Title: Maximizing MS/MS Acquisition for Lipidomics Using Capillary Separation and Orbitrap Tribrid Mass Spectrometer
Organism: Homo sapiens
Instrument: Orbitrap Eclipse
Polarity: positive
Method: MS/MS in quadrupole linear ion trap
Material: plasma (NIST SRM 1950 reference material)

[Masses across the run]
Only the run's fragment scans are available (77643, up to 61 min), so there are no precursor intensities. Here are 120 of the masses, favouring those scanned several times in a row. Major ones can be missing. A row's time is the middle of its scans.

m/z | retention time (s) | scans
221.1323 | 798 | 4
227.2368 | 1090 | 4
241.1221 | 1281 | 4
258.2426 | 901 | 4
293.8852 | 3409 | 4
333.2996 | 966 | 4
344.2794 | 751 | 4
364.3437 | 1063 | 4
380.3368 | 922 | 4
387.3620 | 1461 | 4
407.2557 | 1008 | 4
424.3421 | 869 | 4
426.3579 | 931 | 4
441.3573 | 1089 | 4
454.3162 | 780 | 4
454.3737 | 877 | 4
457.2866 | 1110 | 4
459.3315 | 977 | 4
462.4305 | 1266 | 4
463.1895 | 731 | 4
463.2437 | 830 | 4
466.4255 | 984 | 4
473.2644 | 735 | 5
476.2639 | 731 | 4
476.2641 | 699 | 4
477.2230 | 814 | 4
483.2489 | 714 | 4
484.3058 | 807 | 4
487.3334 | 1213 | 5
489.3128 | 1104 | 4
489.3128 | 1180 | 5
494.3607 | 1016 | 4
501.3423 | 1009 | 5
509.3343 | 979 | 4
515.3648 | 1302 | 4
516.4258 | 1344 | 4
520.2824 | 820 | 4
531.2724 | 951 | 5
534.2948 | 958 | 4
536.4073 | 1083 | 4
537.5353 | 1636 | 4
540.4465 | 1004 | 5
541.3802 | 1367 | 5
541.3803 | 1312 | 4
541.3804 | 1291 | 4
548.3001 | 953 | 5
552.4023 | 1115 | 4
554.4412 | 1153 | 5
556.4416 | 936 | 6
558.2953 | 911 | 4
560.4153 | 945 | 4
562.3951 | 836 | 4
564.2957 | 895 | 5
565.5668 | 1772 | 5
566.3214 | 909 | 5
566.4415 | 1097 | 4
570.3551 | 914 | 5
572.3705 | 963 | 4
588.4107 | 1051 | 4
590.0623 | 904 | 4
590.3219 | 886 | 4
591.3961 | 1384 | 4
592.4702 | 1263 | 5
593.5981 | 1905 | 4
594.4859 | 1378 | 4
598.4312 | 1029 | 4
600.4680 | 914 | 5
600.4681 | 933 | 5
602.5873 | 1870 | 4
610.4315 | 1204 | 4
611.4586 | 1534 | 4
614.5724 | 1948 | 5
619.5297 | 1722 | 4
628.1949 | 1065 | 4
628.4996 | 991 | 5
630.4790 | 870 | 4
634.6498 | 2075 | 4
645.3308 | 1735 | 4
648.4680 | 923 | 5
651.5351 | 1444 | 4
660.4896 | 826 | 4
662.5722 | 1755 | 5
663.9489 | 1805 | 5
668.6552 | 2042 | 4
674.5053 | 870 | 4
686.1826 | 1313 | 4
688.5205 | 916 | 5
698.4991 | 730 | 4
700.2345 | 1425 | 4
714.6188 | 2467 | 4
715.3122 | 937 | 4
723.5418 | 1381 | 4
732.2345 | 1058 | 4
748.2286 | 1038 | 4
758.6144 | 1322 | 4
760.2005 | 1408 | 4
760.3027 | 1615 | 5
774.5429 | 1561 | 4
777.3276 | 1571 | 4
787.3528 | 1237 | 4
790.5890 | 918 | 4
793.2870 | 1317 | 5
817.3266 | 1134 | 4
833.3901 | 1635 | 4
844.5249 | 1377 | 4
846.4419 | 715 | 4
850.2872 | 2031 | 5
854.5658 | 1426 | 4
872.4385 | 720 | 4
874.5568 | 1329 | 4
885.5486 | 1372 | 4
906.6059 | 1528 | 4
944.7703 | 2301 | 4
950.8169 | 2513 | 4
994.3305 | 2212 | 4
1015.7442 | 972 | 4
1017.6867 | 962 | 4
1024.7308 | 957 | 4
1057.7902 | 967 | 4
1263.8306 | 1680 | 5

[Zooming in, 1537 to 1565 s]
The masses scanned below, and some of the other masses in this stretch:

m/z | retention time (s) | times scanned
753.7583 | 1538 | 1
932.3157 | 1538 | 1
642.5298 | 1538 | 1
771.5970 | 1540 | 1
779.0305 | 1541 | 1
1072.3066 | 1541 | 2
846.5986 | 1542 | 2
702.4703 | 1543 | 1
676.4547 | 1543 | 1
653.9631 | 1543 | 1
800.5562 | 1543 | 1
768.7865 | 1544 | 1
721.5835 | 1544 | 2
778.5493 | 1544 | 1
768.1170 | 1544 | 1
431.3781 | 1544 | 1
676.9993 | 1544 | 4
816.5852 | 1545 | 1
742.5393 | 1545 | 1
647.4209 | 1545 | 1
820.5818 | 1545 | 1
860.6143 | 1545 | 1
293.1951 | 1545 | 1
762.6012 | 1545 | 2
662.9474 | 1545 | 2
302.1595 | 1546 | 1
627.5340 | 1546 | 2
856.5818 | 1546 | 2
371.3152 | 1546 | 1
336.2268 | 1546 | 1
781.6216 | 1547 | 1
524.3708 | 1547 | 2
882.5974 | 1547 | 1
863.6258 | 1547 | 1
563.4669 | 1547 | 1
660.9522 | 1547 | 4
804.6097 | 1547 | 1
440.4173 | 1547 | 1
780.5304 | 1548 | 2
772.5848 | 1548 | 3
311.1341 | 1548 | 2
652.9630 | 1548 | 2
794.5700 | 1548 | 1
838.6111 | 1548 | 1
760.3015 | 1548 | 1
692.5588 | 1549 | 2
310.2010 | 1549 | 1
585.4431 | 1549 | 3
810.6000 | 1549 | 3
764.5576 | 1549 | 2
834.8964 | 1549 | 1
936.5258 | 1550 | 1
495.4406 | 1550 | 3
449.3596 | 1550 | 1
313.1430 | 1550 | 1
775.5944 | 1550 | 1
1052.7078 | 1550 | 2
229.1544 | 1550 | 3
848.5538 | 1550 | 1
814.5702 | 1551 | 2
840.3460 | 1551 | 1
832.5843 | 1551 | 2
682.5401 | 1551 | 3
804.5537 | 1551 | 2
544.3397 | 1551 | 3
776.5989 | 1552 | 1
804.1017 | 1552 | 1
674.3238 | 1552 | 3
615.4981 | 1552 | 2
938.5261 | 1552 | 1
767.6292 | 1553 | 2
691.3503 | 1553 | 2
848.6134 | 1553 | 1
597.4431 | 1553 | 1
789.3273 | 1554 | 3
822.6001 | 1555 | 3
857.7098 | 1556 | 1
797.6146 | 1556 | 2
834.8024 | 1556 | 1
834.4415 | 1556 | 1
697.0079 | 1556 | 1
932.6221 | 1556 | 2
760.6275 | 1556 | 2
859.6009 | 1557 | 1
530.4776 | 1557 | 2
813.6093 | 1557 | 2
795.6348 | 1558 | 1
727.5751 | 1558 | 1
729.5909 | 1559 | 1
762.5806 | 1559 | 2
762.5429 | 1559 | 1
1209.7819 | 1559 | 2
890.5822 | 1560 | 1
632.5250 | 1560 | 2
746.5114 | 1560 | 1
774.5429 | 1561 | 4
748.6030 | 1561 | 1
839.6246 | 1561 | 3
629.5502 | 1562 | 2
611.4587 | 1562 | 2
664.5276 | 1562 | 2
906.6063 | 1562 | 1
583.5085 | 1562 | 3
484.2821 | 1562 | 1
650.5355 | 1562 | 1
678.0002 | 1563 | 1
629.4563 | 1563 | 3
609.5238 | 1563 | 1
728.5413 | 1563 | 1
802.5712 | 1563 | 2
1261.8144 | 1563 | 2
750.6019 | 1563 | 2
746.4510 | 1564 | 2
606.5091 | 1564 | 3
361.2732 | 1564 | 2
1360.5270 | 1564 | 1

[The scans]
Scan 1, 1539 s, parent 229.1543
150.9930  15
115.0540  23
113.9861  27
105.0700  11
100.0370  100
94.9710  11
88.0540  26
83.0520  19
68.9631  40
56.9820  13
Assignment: Ion formula probably C11H21N2O3+. A better scan would help confirm this. Much of the strong signal is not assigned to this ion.

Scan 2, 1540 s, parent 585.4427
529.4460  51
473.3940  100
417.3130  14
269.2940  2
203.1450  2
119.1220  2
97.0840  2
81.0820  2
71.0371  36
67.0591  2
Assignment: Ion formula probably C37H62O3P+. A better scan would help confirm this.

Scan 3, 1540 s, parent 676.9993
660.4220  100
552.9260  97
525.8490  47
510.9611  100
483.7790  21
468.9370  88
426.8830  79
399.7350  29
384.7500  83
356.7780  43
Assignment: Reads as inorganic or metal-containing ion.

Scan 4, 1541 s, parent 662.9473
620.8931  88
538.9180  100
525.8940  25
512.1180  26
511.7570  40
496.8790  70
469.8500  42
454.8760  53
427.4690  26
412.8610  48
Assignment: Reads as inorganic or metal-containing ion.

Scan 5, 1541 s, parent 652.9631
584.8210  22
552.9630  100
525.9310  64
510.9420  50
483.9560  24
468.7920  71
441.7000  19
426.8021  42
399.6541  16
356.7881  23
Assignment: Reads as inorganic or metal-containing ion.

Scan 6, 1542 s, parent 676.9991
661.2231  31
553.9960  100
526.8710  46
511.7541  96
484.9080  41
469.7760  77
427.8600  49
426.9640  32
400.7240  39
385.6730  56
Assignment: Reads as inorganic or metal-containing ion.

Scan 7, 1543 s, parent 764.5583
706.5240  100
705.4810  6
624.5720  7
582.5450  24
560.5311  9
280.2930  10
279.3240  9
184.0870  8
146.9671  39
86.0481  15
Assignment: A weak lead: PC O-34:3, C42H80NO7P, [M+Na]+. A better scan would help confirm this.
Annotated peaks: 582.5450 C36H72NO4+ | 705.4810 C39H71NaO7P+

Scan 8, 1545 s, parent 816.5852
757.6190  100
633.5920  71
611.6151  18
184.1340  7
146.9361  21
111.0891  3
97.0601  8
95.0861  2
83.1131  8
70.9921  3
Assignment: Ion formula probably C46H84NNaO7P+. A better scan would help confirm this.

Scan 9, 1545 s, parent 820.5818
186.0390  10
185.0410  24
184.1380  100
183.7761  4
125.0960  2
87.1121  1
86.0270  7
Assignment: Ion formula C45H84NNaO8P+; adduct and structure open. This ion alone may not settle the call.

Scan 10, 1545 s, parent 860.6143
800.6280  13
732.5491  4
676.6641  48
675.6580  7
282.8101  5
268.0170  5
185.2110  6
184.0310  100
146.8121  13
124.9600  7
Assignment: Likely the lipid PC 40:4 (C48H88NO8P, [M+Na]+). This ion alone may not settle the call.

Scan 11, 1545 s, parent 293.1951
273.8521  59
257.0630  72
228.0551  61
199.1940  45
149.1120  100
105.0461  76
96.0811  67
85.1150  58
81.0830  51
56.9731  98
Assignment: Unknown.

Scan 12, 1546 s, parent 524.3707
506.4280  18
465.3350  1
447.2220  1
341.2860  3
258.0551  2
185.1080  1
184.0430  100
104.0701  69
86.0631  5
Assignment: Ion formula probably C26H55NO7P+.
Annotated peaks: 104.0701 C4H10NO2+

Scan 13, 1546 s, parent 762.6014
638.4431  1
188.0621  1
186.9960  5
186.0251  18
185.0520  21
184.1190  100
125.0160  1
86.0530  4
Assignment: Ion formula probably C42H85NO8P+. Much of the strong signal is not assigned to this ion.

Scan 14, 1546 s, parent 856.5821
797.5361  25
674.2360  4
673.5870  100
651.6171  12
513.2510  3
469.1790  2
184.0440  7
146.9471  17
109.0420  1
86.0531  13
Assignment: A weak lead: PC 40:6, C48H84NO8P, [M+Na]+. A better scan would help confirm this.
Annotated peaks: 146.9471 C3O5P+

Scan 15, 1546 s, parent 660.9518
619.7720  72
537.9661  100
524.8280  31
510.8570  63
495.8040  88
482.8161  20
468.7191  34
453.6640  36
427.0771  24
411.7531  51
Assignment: Reads as inorganic or metal-containing ion.

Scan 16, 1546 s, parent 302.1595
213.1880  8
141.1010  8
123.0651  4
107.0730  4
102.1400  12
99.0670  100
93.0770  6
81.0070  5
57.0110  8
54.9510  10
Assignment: Tentative formulas, best first: C14H24NO6+, score 0.52. The first would be C14H23NO6 as [M+H]+.

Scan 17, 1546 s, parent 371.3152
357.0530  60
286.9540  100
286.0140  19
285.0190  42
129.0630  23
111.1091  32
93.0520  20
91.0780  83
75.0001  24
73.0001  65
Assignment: Not annotated.

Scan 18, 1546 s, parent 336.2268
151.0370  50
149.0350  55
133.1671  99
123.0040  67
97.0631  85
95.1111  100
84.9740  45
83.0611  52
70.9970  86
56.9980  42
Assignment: Unknown.

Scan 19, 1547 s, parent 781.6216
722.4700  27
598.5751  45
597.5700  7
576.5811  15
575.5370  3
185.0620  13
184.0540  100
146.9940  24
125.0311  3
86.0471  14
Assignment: Ion formula probably C45H86N2O6P+. A better scan would help confirm this. Much of the strong signal is not assigned to this ion.

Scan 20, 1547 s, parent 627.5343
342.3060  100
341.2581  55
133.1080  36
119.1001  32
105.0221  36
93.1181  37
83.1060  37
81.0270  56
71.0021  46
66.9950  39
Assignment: Ion formula probably C41H71O4+. A better scan would help confirm this. Much of the strong signal is not assigned to this ion.

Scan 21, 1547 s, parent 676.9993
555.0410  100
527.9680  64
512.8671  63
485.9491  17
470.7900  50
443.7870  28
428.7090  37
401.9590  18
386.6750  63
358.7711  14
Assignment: Reads as inorganic or metal-containing ion.

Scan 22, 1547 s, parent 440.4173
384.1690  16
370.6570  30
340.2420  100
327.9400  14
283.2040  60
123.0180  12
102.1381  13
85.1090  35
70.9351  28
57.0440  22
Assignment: Unassigned.

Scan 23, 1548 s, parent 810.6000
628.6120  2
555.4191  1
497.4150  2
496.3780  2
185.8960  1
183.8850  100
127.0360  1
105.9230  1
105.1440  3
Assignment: Ion formula probably C46H85NO8P+. Much of the strong signal is not assigned to this ion.

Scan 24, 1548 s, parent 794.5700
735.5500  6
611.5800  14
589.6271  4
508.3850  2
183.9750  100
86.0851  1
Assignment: Ion formula probably C45H81NO8P+. A better scan would help confirm this.

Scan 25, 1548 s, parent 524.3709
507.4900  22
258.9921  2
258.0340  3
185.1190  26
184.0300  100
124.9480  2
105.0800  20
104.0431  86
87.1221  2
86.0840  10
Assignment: Ion formula probably C26H55NO7P+. A better scan would help confirm this. Much of the strong signal is not assigned to this ion.

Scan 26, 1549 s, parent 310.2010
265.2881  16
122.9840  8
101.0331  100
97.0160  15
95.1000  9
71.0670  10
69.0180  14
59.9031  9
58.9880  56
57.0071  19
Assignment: Ion formula probably C17H28NO4+. Much of the strong signal is not assigned to this ion.

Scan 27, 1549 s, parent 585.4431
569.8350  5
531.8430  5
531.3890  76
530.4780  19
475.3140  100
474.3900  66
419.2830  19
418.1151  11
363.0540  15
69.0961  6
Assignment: Ion formula probably C37H62O3P+. A better scan would help confirm this. Much of the strong signal is not assigned to this ion.

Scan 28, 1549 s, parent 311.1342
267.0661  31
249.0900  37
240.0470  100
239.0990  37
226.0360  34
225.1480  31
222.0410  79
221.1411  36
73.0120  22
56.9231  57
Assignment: Reads as siloxane background ion. A better scan would help confirm this.

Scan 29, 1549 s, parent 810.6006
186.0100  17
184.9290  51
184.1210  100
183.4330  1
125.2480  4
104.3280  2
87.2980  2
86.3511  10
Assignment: Ion formula C46H85NO8P+; adduct and structure open. Much of the strong signal is not assigned to this ion.

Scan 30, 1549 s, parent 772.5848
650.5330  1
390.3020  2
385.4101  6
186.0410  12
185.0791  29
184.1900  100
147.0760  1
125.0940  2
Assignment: Ion formula probably C43H83NO8P+. Much of the strong signal is not assigned to this ion.

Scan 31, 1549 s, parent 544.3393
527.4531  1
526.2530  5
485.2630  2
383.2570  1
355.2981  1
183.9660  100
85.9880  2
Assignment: Ion formula probably C28H51NO7P+. A better scan would help confirm this. Much of the strong signal is not assigned to this ion.

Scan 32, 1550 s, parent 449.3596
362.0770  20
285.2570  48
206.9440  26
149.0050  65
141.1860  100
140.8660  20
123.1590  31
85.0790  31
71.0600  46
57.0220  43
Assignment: Ion formula C26H50NaO4+; adduct and structure open. This ion alone may not settle the call. Much of the strong signal is not assigned to this ion.

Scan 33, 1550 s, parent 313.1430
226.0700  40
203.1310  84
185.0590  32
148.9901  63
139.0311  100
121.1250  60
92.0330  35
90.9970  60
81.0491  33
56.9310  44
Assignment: Unassigned.

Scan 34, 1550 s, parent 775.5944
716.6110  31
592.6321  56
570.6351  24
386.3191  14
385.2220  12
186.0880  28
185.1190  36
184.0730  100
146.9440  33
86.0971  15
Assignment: Ion formula probably C42H84N2O8P+.
Annotated peaks: 86.0971 C5H12N+ | 184.0730 C5H15NO4P+ | 186.0880 C5H17NO4P+

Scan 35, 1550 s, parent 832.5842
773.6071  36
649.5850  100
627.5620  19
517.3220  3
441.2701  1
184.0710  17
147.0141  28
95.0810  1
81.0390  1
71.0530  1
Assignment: Ion formula C46H84NNaO8P+; adduct and structure open. A better scan would help confirm this.

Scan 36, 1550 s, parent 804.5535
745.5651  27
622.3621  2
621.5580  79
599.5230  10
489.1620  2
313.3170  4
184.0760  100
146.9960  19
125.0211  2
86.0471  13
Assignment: Likely formula C46H78NO8P ([M+H]+, ion C46H79NO8P+).
Annotated peaks: 184.0760 C12H10NO+ | 621.5580 C43H73O2+

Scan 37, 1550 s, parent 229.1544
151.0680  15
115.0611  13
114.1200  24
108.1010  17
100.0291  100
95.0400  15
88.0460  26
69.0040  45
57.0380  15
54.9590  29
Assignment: Ion formula probably C11H21N2O3+. A better scan would help confirm this. Much of the strong signal is not assigned to this ion.

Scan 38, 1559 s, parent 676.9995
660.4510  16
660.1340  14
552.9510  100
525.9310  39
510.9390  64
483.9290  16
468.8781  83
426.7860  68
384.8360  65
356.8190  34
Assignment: Reads as inorganic or metal-containing ion.

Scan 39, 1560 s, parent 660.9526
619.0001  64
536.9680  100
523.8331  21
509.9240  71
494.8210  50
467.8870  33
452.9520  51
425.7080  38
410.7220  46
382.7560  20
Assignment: Reads as inorganic or metal-containing ion.

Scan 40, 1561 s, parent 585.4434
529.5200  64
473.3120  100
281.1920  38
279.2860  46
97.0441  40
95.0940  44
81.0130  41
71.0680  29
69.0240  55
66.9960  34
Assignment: Ion formula C37H62O3P+; adduct and structure open. A better scan would help confirm this. Much of the strong signal is not assigned to this ion.

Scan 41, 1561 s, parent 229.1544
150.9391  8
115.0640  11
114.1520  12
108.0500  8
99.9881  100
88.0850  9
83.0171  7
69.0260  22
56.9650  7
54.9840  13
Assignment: Ion formula probably C11H21N2O3+. A better scan would help confirm this. Much of the strong signal is not assigned to this ion.

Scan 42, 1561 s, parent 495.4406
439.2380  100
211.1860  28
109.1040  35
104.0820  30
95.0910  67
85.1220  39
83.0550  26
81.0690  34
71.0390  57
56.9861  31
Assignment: Ion formula probably C31H59O4+.

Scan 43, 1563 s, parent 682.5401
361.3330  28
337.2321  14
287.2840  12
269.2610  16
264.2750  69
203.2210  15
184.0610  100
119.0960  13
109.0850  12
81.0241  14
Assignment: No annotation.

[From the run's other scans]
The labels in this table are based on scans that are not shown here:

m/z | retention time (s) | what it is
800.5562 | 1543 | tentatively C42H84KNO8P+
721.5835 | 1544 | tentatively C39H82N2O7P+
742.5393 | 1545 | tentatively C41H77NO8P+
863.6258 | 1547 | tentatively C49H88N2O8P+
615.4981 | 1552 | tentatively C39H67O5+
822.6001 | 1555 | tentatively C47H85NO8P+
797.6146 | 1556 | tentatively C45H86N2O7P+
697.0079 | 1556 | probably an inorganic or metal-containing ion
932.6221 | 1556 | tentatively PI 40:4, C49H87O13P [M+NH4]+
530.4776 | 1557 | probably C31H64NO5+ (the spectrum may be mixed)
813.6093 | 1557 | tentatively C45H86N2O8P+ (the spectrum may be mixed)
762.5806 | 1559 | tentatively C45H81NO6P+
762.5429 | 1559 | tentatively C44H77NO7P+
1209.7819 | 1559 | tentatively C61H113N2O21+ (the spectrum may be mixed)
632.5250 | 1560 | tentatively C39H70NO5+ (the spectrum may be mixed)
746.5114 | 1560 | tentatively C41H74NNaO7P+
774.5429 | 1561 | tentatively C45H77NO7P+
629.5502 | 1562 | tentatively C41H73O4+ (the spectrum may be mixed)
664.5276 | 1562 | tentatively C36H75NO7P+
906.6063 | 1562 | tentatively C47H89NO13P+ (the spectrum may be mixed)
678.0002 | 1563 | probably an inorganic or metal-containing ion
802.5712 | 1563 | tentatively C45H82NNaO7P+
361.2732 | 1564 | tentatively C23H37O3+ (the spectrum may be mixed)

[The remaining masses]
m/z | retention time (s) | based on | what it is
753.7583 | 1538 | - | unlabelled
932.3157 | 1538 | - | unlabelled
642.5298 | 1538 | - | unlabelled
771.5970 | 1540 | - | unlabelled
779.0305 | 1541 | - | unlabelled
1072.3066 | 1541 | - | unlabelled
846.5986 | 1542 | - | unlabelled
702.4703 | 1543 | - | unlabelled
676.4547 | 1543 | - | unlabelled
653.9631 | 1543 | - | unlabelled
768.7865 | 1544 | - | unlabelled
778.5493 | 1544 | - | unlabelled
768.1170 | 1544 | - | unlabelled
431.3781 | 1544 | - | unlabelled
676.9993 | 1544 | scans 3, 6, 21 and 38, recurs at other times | probably an inorganic or metal-containing ion (perhaps background, or a peak's tail)
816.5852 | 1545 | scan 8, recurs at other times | tentatively C46H84NNaO7P+ (perhaps background, or a peak's tail)
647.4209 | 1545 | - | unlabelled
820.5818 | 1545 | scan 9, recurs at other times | probably C45H84NNaO8P+ (perhaps background, or a peak's tail)
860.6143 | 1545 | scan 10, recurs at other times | likely PC 40:4, C48H88NO8P [M+Na]+ (perhaps background, or a peak's tail)
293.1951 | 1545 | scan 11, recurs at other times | unlabelled (perhaps background, or a peak's tail)
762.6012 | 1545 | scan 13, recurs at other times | tentatively C42H85NO8P+ (the spectrum may be mixed) (perhaps background, or a peak's tail)
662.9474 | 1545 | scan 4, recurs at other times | probably an inorganic or metal-containing ion (perhaps background, or a peak's tail)
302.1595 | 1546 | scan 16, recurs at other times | unlabelled (perhaps background, or a peak's tail)
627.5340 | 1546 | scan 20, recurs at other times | tentatively C41H71O4+ (the spectrum may be mixed) (perhaps background, or a peak's tail)
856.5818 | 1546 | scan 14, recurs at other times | tentatively PC 40:6, C48H84NO8P [M+Na]+ (perhaps background, or a peak's tail)
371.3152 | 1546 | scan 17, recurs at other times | unlabelled (perhaps background, or a peak's tail)
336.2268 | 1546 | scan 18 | unlabelled
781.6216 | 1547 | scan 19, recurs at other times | tentatively C45H86N2O6P+ (the spectrum may be mixed) (perhaps background, or a peak's tail)
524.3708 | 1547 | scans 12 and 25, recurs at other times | tentatively C26H55NO7P+ (perhaps background, or a peak's tail)
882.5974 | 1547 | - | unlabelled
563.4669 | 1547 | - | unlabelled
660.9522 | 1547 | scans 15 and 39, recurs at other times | probably an inorganic or metal-containing ion (perhaps background, or a peak's tail)
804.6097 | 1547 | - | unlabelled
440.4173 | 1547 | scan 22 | unlabelled
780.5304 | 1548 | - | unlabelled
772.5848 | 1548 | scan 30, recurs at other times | tentatively C43H83NO8P+ (the spectrum may be mixed) (perhaps background, or a peak's tail)
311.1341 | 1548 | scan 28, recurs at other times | probably a siloxane background ion (perhaps background, or a peak's tail)
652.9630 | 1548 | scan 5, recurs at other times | probably an inorganic or metal-containing ion (perhaps background, or a peak's tail)
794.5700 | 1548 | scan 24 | tentatively C45H81NO8P+
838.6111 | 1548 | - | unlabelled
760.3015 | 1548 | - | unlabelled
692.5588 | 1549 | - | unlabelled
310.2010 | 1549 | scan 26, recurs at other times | tentatively C17H28NO4+ (the spectrum may be mixed) (perhaps background, or a peak's tail)
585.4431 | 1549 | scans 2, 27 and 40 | tentatively C37H62O3P+
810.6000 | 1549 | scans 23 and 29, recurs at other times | tentatively C46H85NO8P+ (the spectrum may be mixed) (perhaps background, or a peak's tail)
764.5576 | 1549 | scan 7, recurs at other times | tentatively PC O-34:3, C42H80NO7P [M+Na]+ (perhaps background, or a peak's tail)
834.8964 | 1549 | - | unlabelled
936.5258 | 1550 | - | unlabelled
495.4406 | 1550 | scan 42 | tentatively C31H59O4+
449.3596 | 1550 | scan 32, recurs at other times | probably C26H50NaO4+ (the spectrum may be mixed) (perhaps background, or a peak's tail)
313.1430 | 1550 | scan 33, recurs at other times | unlabelled (perhaps background, or a peak's tail)
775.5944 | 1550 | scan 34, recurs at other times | tentatively C42H84N2O8P+ (perhaps background, or a peak's tail)
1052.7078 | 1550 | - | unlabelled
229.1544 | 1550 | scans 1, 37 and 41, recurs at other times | tentatively C11H21N2O3+ (the spectrum may be mixed) (perhaps background, or a peak's tail)
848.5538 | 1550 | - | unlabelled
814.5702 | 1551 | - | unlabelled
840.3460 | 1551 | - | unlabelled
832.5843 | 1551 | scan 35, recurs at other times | probably C46H84NNaO8P+ (perhaps background, or a peak's tail)
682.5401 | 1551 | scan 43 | unlabelled
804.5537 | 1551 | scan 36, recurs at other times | probably C46H78NO8P [M+H]+ (perhaps background, or a peak's tail)
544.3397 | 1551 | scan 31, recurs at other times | tentatively C28H51NO7P+ (the spectrum may be mixed) (perhaps background, or a peak's tail)
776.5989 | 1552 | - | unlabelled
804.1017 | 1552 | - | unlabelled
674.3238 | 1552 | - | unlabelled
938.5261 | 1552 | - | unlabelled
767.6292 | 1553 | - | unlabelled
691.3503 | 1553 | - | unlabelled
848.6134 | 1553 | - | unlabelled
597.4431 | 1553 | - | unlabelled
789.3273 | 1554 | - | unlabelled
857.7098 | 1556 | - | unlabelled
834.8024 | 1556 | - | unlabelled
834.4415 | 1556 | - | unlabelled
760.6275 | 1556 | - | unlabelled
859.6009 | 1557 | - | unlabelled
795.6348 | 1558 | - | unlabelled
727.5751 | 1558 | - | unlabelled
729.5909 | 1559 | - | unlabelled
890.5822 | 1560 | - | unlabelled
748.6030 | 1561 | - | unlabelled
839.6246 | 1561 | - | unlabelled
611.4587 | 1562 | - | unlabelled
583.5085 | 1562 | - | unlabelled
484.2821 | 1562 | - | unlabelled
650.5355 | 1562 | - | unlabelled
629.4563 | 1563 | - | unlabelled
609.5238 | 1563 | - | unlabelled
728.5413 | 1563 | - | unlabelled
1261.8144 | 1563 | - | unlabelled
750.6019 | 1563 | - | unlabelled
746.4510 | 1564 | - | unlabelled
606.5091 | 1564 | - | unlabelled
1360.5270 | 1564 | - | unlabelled